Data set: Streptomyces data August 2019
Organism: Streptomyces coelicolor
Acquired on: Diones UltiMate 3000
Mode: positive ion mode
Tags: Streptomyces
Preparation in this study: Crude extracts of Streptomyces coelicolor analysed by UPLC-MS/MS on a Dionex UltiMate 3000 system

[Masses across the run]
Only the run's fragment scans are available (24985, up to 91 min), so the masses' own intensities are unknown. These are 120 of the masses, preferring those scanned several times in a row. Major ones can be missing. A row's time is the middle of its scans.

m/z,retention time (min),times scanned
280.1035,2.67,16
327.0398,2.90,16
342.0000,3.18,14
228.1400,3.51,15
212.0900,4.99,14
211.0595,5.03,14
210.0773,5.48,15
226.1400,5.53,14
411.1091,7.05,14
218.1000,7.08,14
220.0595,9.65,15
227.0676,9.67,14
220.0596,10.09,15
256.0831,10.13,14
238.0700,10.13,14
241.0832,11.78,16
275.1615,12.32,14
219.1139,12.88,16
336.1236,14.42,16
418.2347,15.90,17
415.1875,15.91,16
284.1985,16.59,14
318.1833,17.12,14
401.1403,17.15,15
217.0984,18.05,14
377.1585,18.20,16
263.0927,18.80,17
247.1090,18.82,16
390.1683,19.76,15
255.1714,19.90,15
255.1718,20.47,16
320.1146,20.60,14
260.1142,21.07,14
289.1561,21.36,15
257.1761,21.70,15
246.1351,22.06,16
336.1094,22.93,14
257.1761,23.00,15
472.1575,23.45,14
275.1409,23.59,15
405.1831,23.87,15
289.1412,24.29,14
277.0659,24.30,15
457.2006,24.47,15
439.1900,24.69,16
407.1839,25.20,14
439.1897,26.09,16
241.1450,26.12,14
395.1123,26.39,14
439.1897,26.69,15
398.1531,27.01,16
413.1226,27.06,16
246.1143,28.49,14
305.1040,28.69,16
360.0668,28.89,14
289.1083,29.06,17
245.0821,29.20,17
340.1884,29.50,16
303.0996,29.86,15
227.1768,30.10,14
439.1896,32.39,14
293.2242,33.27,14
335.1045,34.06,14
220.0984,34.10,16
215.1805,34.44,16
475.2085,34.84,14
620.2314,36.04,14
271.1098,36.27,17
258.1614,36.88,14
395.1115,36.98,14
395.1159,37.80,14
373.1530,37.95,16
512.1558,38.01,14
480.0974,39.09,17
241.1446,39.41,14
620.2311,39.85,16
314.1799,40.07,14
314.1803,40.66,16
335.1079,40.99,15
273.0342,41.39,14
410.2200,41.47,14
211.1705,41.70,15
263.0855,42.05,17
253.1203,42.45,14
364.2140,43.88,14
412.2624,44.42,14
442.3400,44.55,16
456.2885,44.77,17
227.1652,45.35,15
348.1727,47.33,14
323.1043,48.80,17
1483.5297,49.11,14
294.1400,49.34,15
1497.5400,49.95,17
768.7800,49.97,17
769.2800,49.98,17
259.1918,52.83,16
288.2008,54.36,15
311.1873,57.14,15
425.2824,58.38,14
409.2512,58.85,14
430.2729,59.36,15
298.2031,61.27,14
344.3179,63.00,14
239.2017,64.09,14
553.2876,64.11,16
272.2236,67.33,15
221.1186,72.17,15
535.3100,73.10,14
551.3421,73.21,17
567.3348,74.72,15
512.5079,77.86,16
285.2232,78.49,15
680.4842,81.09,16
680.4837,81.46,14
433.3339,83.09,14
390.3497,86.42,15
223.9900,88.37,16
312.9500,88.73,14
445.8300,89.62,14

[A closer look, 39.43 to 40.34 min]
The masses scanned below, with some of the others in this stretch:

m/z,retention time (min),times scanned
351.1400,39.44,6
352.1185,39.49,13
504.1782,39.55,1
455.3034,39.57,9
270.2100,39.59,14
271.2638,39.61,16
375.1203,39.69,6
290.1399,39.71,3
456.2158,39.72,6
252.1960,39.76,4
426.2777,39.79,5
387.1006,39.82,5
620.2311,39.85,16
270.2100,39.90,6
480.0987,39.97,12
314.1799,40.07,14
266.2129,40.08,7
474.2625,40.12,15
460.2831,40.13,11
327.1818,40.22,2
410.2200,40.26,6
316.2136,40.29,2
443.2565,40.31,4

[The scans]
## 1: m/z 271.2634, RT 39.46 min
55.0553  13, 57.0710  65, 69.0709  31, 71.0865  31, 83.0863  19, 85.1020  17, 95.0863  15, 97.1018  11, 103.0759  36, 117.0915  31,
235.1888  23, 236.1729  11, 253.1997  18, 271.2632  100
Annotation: Tentative composition C17H35O2+.
Assigned peaks: 271.2632: C17H35O2+ precursor; 117.0915: C6H13O2+ (C11H22 lost); 103.0759: C5H11O2+ (C12H24 lost); 97.1018: C7H13+ (C10H22O2 lost); 95.0863: C7H11+; 85.1020: C6H13+ (C11H22O2 lost); 83.0863: C6H11+ (C11H24O2 lost); 71.0865: C5H11+; 69.0709: C5H9+; 57.0710: C4H9+; 55.0553: C4H7+

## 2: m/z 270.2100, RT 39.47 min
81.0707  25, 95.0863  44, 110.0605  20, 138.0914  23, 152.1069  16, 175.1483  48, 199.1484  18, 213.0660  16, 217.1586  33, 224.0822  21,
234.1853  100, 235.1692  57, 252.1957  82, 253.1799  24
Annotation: Tentative composition C15H28NO3+.
Assigned peaks: 253.1799: C15H25O3+ (NH3 lost); 252.1957: C15H26NO2+ (H2O lost); 235.1692: C15H23O2+ (H2O + NH3 lost); 234.1853: C15H24NO+ (2 H2O lost); 217.1586: C15H21O+ (2 H2O + NH3 lost); 199.1484: C15H19+; 175.1483: C13H19+; 152.1069: C9H14NO+ (C6H14O2 lost); 138.0914: C8H12NO+ (C7H16O2 lost); 110.0605: C6H8NO+ (C9H20O2 lost); 95.0863: C7H11+ (C8H17NO3 lost); 81.0707: C6H9+ (C9H19NO3 lost)

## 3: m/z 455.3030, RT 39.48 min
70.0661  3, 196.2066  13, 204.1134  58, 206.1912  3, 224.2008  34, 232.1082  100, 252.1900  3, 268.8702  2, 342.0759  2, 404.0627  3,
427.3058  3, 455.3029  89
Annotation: Candidate ion formulas, none certain: C26H39N4O3+ 0.08. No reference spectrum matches.

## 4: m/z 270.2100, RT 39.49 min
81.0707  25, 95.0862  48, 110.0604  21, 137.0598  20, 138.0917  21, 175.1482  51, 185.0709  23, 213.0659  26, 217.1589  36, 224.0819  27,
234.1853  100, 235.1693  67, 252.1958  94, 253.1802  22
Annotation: Tentative composition C15H28NO3+.
Assigned peaks: 253.1802: C15H25O3+ (NH3 lost); 252.1958: C15H26NO2+ (H2O lost); 235.1693: C15H23O2+ (H2O + NH3 lost); 234.1853: C15H24NO+ (2 H2O lost); 217.1589: C15H21O+ (2 H2O + NH3 lost); 175.1482: C13H19+; 138.0917: C8H12NO+ (C7H16O2 lost); 137.0598: C8H9O2+; 110.0604: C6H8NO+ (C9H20O2 lost); 95.0862: C7H11+ (C8H17NO3 lost); 81.0707: C6H9+ (C9H19NO3 lost)

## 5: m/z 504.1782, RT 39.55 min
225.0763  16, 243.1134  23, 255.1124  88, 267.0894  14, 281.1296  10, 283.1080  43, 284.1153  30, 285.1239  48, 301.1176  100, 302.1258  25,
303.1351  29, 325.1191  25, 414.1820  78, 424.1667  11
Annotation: Likely formula C27H25N3O7 ([M+H]+, ion C27H26N3O7+).
Assigned peaks: 424.1667: C26H22N3O3+ (CH4O4 lost); 414.1820: C25H24N3O3+ (C2H2O4 lost); 325.1191: C18H17N2O4+ (C9H9NO3 lost); 303.1351: C16H19N2O4+; 301.1176: C16H17N2O4+; 285.1239: C16H17N2O3+; 284.1153: C13H18NO6+; 283.1080: C16H15N2O3+; 281.1296: C17H17N2O2+; 267.0894: C16H13NO3+•; 255.1124: C15H15N2O2+; 243.1134: C14H15N2O2+; 225.0763: C11H13O5+

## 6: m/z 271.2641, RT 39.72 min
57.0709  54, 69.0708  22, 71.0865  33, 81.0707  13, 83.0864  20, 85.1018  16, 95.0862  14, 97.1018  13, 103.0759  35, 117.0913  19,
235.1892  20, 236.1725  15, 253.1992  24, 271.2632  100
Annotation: Likely formula C17H34O2 ([M+H]+, ion C17H35O2+).
Ranked candidates for C17H34O2 [M+H]+: Methyl hexadecanoate, CCCCCCCCCCCCCCCC(=O)OC, p=0.37; not listed, p=0.63
Assigned peaks: 271.2632: C17H35O2+ precursor; 117.0913: C6H13O2+ (C11H22 lost); 103.0759: C5H11O2+ (C12H24 lost); 97.1018: C7H13+ (C10H22O2 lost); 95.0862: C7H11+; 85.1018: C6H13+ (C11H22O2 lost); 83.0864: C6H11+ (C11H24O2 lost); 81.0707: C6H9+; 71.0865: C5H11+; 69.0708: C5H9+; 57.0709: C4H9+

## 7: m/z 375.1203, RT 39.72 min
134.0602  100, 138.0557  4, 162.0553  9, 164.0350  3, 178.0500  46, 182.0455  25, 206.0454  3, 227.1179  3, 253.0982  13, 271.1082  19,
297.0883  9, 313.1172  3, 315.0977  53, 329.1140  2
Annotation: Likely formula C18H18N2O7 ([M+H]+, ion C18H19N2O7+).
Assigned peaks: 315.0977: C16H15N2O5+ (C2H4O2 lost); 297.0883: C16H13N2O4+ (C2H6O3 lost); 271.1082: C15H15N2O3+ (C3H4O4 lost); 253.0982: C15H13N2O2+ (C3H6O5 lost); 182.0455: C8H8NO4+ (C10H11NO3 lost); 178.0500: C9H8NO3+ (C9H11NO4 lost); 162.0553: C9H8NO2+; 138.0557: C7H8NO2+; 134.0602: C8H8NO+

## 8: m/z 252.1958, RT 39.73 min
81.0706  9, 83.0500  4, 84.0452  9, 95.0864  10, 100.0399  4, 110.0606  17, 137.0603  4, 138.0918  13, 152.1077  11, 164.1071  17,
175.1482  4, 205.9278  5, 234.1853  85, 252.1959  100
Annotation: The ion is C15H26NO2+.
Assigned peaks: 252.1959: C15H26NO2+ precursor; 234.1853: C15H24NO+ (H2O lost); 175.1482: C13H19+ (C2H7NO2 lost); 164.1071: C10H14NO+ (C5H12O lost); 152.1077: C9H14NO+ (C6H12O lost); 138.0918: C8H12NO+ (C7H14O lost); 137.0603: C8H9O2+ (C7H17N lost); 110.0606: C6H8NO+ (C9H18O lost); 100.0399: C4H6NO2+ (C11H20 lost); 95.0864: C7H11+ (C8H15NO2 lost); 84.0452: C4H6NO+ (C11H20O lost); 83.0500: C5H7O+ (C10H19NO lost); 81.0706: C6H9+ (C9H17NO2 lost)

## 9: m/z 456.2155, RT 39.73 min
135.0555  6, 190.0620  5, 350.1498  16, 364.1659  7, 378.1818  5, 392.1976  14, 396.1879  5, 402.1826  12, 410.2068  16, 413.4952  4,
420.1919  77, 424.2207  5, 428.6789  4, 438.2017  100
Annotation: Likely formula C24H29N3O6 ([M+H]+, ion C24H30N3O6+).
Assigned peaks: 438.2017: C24H28N3O5+ (H2O lost); 420.1919: C24H26N3O4+ (2 H2O lost); 410.2068: C23H28N3O4+ (CH2O2 lost); 402.1826: C24H24N3O3+ (3 H2O lost); 392.1976: C23H26N3O3+ (CH2O2 + H2O lost); 378.1818: C22H24N3O3+ (C2H6O3 lost); 364.1659: C21H22N3O3+ (C3H8O3 lost); 350.1498: C20H20N3O3+ (C4H10O3 lost); 190.0620: C9H8N3O2+; 135.0555: C7H7N2O+

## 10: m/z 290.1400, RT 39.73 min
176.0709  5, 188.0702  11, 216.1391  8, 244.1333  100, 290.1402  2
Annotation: Likely formula C16H19NO4 ([M+H]+, ion C16H20NO4+).
Ranked candidates for C16H19NO4 [M+H]+: CC(C)CC(C(=O)O)N1C(=O)CC(c2ccccc2)C1=O, p=0.13; CCC(C)C(C(=O)O)N1C(=O)c2c(C)ccc(C)c2C1=O, p=0.03; not listed, p=0.84
Assigned peaks: 290.1402: C16H20NO4+ precursor; 244.1333: C15H18NO2+ (CH2O2 lost); 216.1391: C14H18NO+ (C2H2O3 lost); 188.0702: C11H10NO2+ (C5H10O2 lost); 176.0709: C10H10NO2+ (C6H10O2 lost)

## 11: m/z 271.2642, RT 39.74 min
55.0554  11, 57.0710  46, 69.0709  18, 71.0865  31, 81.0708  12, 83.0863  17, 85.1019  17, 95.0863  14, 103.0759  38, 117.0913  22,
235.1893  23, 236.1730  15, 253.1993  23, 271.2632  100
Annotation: Likely formula C17H34O2 ([M+H]+, ion C17H35O2+).
Ranked candidates for C17H34O2 [M+H]+: Methyl hexadecanoate, CCCCCCCCCCCCCCCC(=O)OC, p=0.37; not listed, p=0.63
Assigned peaks: 271.2632: C17H35O2+ precursor; 117.0913: C6H13O2+ (C11H22 lost); 103.0759: C5H11O2+ (C12H24 lost); 95.0863: C7H11+; 85.1019: C6H13+ (C11H22O2 lost); 83.0863: C6H11+ (C11H24O2 lost); 81.0708: C6H9+; 71.0865: C5H11+; 69.0709: C5H9+; 57.0710: C4H9+

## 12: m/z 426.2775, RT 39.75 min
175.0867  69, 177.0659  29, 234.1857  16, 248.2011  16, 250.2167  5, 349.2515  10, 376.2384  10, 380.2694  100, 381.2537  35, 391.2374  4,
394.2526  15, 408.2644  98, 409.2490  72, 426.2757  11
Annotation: Likely formula C25H35N3O3 ([M+H]+, ion C25H36N3O3+).
Assigned peaks: 426.2757: C25H36N3O3+ precursor; 409.2490: C25H33N2O3+ (NH3 lost); 408.2644: C25H34N3O2+ (H2O lost); 391.2374: C25H31N2O2+ (H2O + NH3 lost); 381.2537: C24H33N2O2+ (CH3NO lost); 380.2694: C24H34N3O+ (CH2O2 lost); 376.2384: C24H30N3O+; 250.2167: C16H28NO+ (C9H8N2O2 lost); 248.2011: C16H26NO+ (C9H10N2O2 lost); 234.1857: C15H24NO+ (C10H12N2O2 lost); 177.0659: C9H9N2O2+; 175.0867: C10H11N2O+

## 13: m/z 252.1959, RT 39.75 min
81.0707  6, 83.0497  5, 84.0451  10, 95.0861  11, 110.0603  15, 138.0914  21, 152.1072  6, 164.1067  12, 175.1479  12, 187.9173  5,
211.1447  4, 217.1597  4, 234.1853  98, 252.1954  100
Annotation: The ion is C15H26NO2+.
Assigned peaks: 252.1954: C15H26NO2+ precursor; 234.1853: C15H24NO+ (H2O lost); 217.1597: C15H21O+ (H2O + NH3 lost); 175.1479: C13H19+ (C2H7NO2 lost); 164.1067: C10H14NO+ (C5H12O lost); 152.1072: C9H14NO+ (C6H12O lost); 138.0914: C8H12NO+ (C7H14O lost); 110.0603: C6H8NO+ (C9H18O lost); 95.0861: C7H11+ (C8H15NO2 lost); 84.0451: C4H6NO+ (C11H20O lost); 83.0497: C5H7O+ (C10H19NO lost); 81.0707: C6H9+ (C9H17NO2 lost)

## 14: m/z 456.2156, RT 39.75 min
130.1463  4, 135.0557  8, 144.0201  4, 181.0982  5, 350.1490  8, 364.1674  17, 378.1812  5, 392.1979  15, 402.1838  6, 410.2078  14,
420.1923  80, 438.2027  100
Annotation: Likely formula C24H29N3O6 ([M+H]+, ion C24H30N3O6+).
Assigned peaks: 438.2027: C24H28N3O5+ (H2O lost); 420.1923: C24H26N3O4+ (2 H2O lost); 410.2078: C23H28N3O4+ (CH2O2 lost); 402.1838: C24H24N3O3+ (3 H2O lost); 392.1979: C23H26N3O3+ (CH2O2 + H2O lost); 378.1812: C22H24N3O3+ (C2H6O3 lost); 364.1674: C21H22N3O3+ (C3H8O3 lost); 181.0982: C9H13N2O2+; 135.0557: C7H7N2O+

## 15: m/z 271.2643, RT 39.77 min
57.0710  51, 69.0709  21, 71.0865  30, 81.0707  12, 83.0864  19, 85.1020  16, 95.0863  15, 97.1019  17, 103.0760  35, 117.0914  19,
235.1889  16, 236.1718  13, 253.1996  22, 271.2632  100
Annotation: Likely formula C17H34O2 ([M+H]+, ion C17H35O2+).
Ranked candidates for C17H34O2 [M+H]+: Methyl hexadecanoate, CCCCCCCCCCCCCCCC(=O)OC, p=0.37; not listed, p=0.63
Assigned peaks: 271.2632: C17H35O2+ precursor; 117.0914: C6H13O2+ (C11H22 lost); 103.0760: C5H11O2+ (C12H24 lost); 97.1019: C7H13+ (C10H22O2 lost); 95.0863: C7H11+; 85.1020: C6H13+ (C11H22O2 lost); 83.0864: C6H11+ (C11H24O2 lost); 81.0707: C6H9+; 71.0865: C5H11+; 69.0709: C5H9+; 57.0710: C4H9+

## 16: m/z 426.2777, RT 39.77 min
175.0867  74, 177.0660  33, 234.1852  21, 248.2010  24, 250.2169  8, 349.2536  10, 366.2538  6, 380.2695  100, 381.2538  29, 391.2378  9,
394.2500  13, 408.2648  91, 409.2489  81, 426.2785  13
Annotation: Likely formula C25H35N3O3 ([M+H]+, ion C25H36N3O3+).
Assigned peaks: 426.2785: C25H36N3O3+ precursor; 409.2489: C25H33N2O3+ (NH3 lost); 408.2648: C25H34N3O2+ (H2O lost); 394.2500: C24H32N3O2+ (CH4O lost); 391.2378: C25H31N2O2+ (H2O + NH3 lost); 381.2538: C24H33N2O2+ (CH3NO lost); 380.2695: C24H34N3O+ (CH2O2 lost); 366.2538: C23H32N3O+ (C2H4O2 lost); 250.2169: C16H28NO+ (C9H8N2O2 lost); 248.2010: C16H26NO+ (C9H10N2O2 lost); 234.1852: C15H24NO+ (C10H12N2O2 lost); 177.0660: C9H9N2O2+; 175.0867: C10H11N2O+

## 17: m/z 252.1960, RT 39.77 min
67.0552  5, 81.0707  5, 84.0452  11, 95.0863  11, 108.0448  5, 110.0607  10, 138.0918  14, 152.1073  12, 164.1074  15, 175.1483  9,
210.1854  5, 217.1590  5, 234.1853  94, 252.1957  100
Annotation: Tentative composition C15H26NO2+.
Assigned peaks: 252.1957: C15H26NO2+ precursor; 234.1853: C15H24NO+ (H2O lost); 217.1590: C15H21O+ (H2O + NH3 lost); 210.1854: C13H24NO+ (C2H2O lost); 175.1483: C13H19+ (C2H7NO2 lost); 164.1074: C10H14NO+ (C5H12O lost); 152.1073: C9H14NO+ (C6H12O lost); 138.0918: C8H12NO+ (C7H14O lost); 110.0607: C6H8NO+ (C9H18O lost); 108.0448: C6H6NO+ (C9H20O lost); 95.0863: C7H11+ (C8H15NO2 lost); 84.0452: C4H6NO+ (C11H20O lost); 81.0707: C6H9+ (C9H17NO2 lost); 67.0552: C5H7+ (C10H19NO2 lost)

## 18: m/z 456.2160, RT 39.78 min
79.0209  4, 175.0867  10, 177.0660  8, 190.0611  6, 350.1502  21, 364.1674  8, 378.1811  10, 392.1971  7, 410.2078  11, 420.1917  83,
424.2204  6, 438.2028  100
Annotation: Likely formula C24H29N3O6 ([M+H]+, ion C24H30N3O6+).
Assigned peaks: 438.2028: C24H28N3O5+ (H2O lost); 420.1917: C24H26N3O4+ (2 H2O lost); 410.2078: C23H28N3O4+ (CH2O2 lost); 392.1971: C23H26N3O3+ (CH2O2 + H2O lost); 378.1811: C22H24N3O3+ (C2H6O3 lost); 364.1674: C21H22N3O3+ (C3H8O3 lost); 350.1502: C20H20N3O3+ (C4H10O3 lost); 190.0611: C9H8N3O2+; 177.0660: C9H9N2O2+; 175.0867: C10H11N2O+

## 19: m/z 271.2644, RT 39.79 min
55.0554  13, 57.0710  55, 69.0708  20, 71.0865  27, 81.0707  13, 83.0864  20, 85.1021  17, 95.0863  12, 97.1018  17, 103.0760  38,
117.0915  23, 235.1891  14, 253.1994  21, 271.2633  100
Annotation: Likely formula C17H34O2 ([M+H]+, ion C17H35O2+).
Ranked candidates for C17H34O2 [M+H]+: Methyl hexadecanoate, CCCCCCCCCCCCCCCC(=O)OC, p=0.37; not listed, p=0.63
Assigned peaks: 271.2633: C17H35O2+ precursor; 117.0915: C6H13O2+ (C11H22 lost); 103.0760: C5H11O2+ (C12H24 lost); 97.1018: C7H13+ (C10H22O2 lost); 95.0863: C7H11+; 85.1021: C6H13+ (C11H22O2 lost); 83.0864: C6H11+ (C11H24O2 lost); 81.0707: C6H9+; 71.0865: C5H11+; 69.0708: C5H9+; 57.0710: C4H9+

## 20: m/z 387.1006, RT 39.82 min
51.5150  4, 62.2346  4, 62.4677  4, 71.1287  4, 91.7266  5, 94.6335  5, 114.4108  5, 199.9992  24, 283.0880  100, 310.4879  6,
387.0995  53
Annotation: Likely formula C17H20N2O5S ([M+Na]+, ion C17H20N2NaO5S+). A better scan would help confirm this.
Assigned peaks: 387.0995: C17H20N2NaO5S+ precursor; 283.0880: C14H16N2NaOS+ (C3H4O4 lost)

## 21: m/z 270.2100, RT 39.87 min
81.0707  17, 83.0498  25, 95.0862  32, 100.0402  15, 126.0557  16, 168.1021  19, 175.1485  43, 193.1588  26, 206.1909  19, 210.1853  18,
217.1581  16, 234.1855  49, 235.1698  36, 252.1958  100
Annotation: Tentative composition C15H28NO3+.
Assigned peaks: 252.1958: C15H26NO2+ (H2O lost); 235.1698: C15H23O2+ (H2O + NH3 lost); 234.1855: C15H24NO+ (2 H2O lost); 217.1581: C15H21O+ (2 H2O + NH3 lost); 210.1853: C13H24NO+ (C2H4O2 lost); 206.1909: C14H24N+ (CH2O2 + H2O lost); 193.1588: C13H21O+ (C2H7NO2 lost); 175.1485: C13H19+; 168.1021: C9H14NO2+ (C6H14O lost); 126.0557: C6H8NO2+ (C9H20O lost); 100.0402: C4H6NO2+ (C11H22O lost); 95.0862: C7H11+ (C8H17NO3 lost); 83.0498: C5H7O+ (C10H21NO2 lost); 81.0707: C6H9+ (C9H19NO3 lost)

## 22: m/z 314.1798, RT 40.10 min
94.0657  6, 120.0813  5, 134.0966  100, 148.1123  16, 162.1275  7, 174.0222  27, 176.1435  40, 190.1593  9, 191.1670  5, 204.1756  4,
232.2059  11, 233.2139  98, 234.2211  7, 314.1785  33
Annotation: Candidate ion formulas, none certain: C16H28NO3S+ 0.87. Top candidate: [M+H]+ of C16H27NO3S. Under C16H28NO3S+: fragments: 234.2211 C16H28N+, 232.2059 C16H26N+, 190.1593 C13H20N+, 176.1435 C12H18N+, 174.0222 C6H8NO3S+, 162.1275 C11H16N+, 148.1123 C10H14N+, 134.0966 C9H12N+, 120.0813 C8H10N+, 94.0657 C6H8N+. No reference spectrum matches.

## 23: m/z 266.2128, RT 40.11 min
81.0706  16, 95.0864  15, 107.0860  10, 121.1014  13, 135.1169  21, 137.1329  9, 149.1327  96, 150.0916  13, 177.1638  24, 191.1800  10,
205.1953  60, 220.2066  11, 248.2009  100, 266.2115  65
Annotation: The ion is C16H28NO2+.
Assigned peaks: 266.2115: C16H28NO2+ precursor; 248.2009: C16H26NO+ (H2O lost); 220.2066: C15H26N+ (CH2O2 lost); 205.1953: C15H25+ (CH3NO2 lost); 191.1800: C14H23+ (C2H5NO2 lost); 177.1638: C13H21+ (C3H7NO2 lost); 150.0916: C9H12NO+ (C7H16O lost); 149.1327: C11H17+ (C5H11NO2 lost); 137.1329: C10H17+ (C6H11NO2 lost); 135.1169: C10H15+ (C6H13NO2 lost); 121.1014: C9H13+ (C7H15NO2 lost); 107.0860: C8H11+ (C8H17NO2 lost); 95.0864: C7H11+ (C9H17NO2 lost); 81.0706: C6H9+ (C10H19NO2 lost)

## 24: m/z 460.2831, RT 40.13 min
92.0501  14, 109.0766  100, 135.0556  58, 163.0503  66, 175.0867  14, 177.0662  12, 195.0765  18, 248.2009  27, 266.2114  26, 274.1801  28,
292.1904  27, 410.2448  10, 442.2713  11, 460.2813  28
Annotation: The ion is C25H38N3O5+.
Assigned peaks: 460.2813: C25H38N3O5+ precursor; 442.2713: C25H36N3O4+ (H2O lost); 410.2448: C24H32N3O3+; 292.1904: C17H26NO3+ (C8H12N2O2 lost); 274.1801: C17H24NO2+ (C8H14N2O3 lost); 266.2114: C16H28NO2+ (C9H10N2O3 lost); 248.2009: C16H26NO+; 195.0765: C9H11N2O3+; 177.0662: C9H9N2O2+; 175.0867: C10H11N2O+; 163.0503: C8H7N2O2+; 135.0556: C7H7N2O+; 109.0766: C6H9N2+; 92.0501: C6H6N+

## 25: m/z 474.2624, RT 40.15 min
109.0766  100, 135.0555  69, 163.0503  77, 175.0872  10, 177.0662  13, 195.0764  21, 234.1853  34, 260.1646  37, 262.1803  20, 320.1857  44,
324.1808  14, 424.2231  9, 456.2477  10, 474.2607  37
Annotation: Likely formula C25H35N3O6 ([M+H]+, ion C25H36N3O6+).
Assigned peaks: 474.2607: C25H36N3O6+ precursor; 424.2231: C24H30N3O4+; 324.1808: C17H26NO5+ (C8H10N2O lost); 320.1857: C18H26NO4+ (C7H10N2O2 lost); 262.1803: C16H24NO2+; 260.1646: C16H22NO2+; 234.1853: C15H24NO+; 195.0764: C9H11N2O3+; 177.0662: C9H9N2O2+; 175.0872: C10H11N2O+; 163.0503: C8H7N2O2+; 135.0555: C7H7N2O+; 109.0766: C6H9N2+

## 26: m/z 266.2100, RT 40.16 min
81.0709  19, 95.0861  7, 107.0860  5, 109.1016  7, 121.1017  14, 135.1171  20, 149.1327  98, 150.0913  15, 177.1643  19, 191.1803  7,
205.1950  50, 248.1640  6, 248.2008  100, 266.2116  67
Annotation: Fragments with one fitting formula: 149.1327 C11H17+, 135.1171 C10H15+, 121.1017 C9H13+, 109.1016 C8H13+, 107.0860 C8H11+. Formula: undetermined. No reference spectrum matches.

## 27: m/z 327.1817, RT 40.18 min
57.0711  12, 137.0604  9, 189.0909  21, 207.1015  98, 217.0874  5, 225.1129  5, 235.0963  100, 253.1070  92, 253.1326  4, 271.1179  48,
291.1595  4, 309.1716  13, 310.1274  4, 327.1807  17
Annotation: Likely formula C17H26O6 ([M+H]+, ion C17H27O6+).
Assigned peaks: 327.1807: C17H27O6+ precursor; 309.1716: C17H25O5+ (H2O lost); 291.1595: C17H23O4+ (2 H2O lost); 271.1179: C13H19O6+ (C4H8 lost); 253.1070: C13H17O5+ (C4H10O lost); 225.1129: C12H17O4+ (C5H10O2 lost); 207.1015: C12H15O3+ (C5H12O3 lost); 137.0604: C8H9O2+ (C9H18O4 lost)

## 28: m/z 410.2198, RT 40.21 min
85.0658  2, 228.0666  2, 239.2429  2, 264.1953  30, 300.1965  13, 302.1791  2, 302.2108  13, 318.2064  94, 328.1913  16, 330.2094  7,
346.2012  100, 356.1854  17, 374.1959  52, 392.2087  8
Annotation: Likely formula C21H31NO7 ([M+H]+, ion C21H32NO7+).
Assigned peaks: 392.2087: C21H30NO6+ (H2O lost); 374.1959: C21H28NO5+ (2 H2O lost); 356.1854: C21H26NO4+ (3 H2O lost); 346.2012: C20H28NO4+ (CH2O2 + H2O lost); 328.1913: C20H26NO3+; 318.2064: C19H28NO3+ (C2H4O4 lost); 302.2108: C19H28NO2+ (C2H4O5 lost); 300.1965: C19H26NO2+ (C2H6O5 lost); 264.1953: C16H26NO2+ (C5H6O5 lost)

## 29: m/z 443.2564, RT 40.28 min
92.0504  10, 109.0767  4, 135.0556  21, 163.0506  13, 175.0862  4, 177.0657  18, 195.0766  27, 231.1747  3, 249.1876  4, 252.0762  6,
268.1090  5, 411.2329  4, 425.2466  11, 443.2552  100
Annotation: Likely formula C25H34N2O5 ([M+H]+, ion C25H35N2O5+).
Assigned peaks: 443.2552: C25H35N2O5+ precursor; 425.2466: C25H33N2O4+ (H2O lost); 268.1090: C17H16O3+•; 252.0762: C11H12N2O5+•; 231.1747: C16H23O+; 195.0766: C9H11N2O3+; 177.0657: C9H9N2O2+; 175.0862: C10H11N2O+; 163.0506: C8H7N2O2+; 135.0556: C7H7N2O+; 109.0767: C6H9N2+; 92.0504: C6H6N+

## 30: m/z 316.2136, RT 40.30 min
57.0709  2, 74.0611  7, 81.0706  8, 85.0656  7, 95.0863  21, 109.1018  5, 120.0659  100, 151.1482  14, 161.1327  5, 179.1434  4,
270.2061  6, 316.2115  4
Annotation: Tentatively 4-hydroxy-2-(3-oxododecanoylamino)butanoic acid, CCCCCCCCCC(=O)CC(=O)NC(CCO)C(=O)O or a related isomer (C16H29NO5, [M+H]+).
Assigned peaks: 316.2115: C16H30NO5+ precursor; 270.2061: C15H28NO3+ (CH2O2 lost); 179.1434: C12H19O+ (C4H11NO4 lost); 161.1327: C12H17+; 151.1482: C11H19+ (C5H11NO5 lost); 120.0659: C4H10NO3+ (C12H20O2 lost); 109.1018: C8H13+; 95.0863: C7H11+; 85.0656: C5H9O+; 81.0706: C6H9+; 74.0611: C3H8NO+

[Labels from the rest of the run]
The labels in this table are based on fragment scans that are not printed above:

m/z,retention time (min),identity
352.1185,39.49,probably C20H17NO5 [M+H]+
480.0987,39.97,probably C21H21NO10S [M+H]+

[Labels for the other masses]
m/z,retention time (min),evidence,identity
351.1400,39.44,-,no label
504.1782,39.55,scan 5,probably C27H25N3O7 [M+H]+
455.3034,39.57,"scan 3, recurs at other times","no label (perhaps background, or a peak's tail)"
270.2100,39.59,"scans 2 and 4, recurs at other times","tentatively C15H28NO3+ (perhaps background, or a peak's tail)"
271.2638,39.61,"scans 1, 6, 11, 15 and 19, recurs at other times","probably C17H34O2 [M+H]+ (perhaps background, or a peak's tail)"
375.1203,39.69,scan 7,probably C18H18N2O7 [M+H]+
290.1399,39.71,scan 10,probably C16H19NO4 [M+H]+
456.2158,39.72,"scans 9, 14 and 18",probably C24H29N3O6 [M+H]+
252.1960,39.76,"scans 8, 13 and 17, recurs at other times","C15H26NO2+ (perhaps background, or a peak's tail)"
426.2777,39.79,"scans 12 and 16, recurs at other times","probably C25H35N3O3 [M+H]+ (perhaps background, or a peak's tail)"
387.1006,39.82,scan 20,probably C17H20N2O5S [M+Na]+
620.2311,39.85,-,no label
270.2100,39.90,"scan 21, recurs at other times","tentatively C15H28NO3+ (perhaps background, or a peak's tail)"
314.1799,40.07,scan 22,no label
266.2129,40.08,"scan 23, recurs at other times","C16H28NO2+ (perhaps background, or a peak's tail)"
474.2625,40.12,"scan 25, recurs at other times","probably C25H35N3O6 [M+H]+ (perhaps background, or a peak's tail)"
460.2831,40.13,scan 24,C25H38N3O5+
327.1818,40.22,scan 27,probably C17H26O6 [M+H]+
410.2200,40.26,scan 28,probably C21H31NO7 [M+H]+
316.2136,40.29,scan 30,"tentatively 4-hydroxy-2-(3-oxododecanoylamino)butanoic acid or an isomer, C16H29NO5 [M+H]+"
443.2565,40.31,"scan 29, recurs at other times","probably C25H34N2O5 [M+H]+ (perhaps background, or a peak's tail)"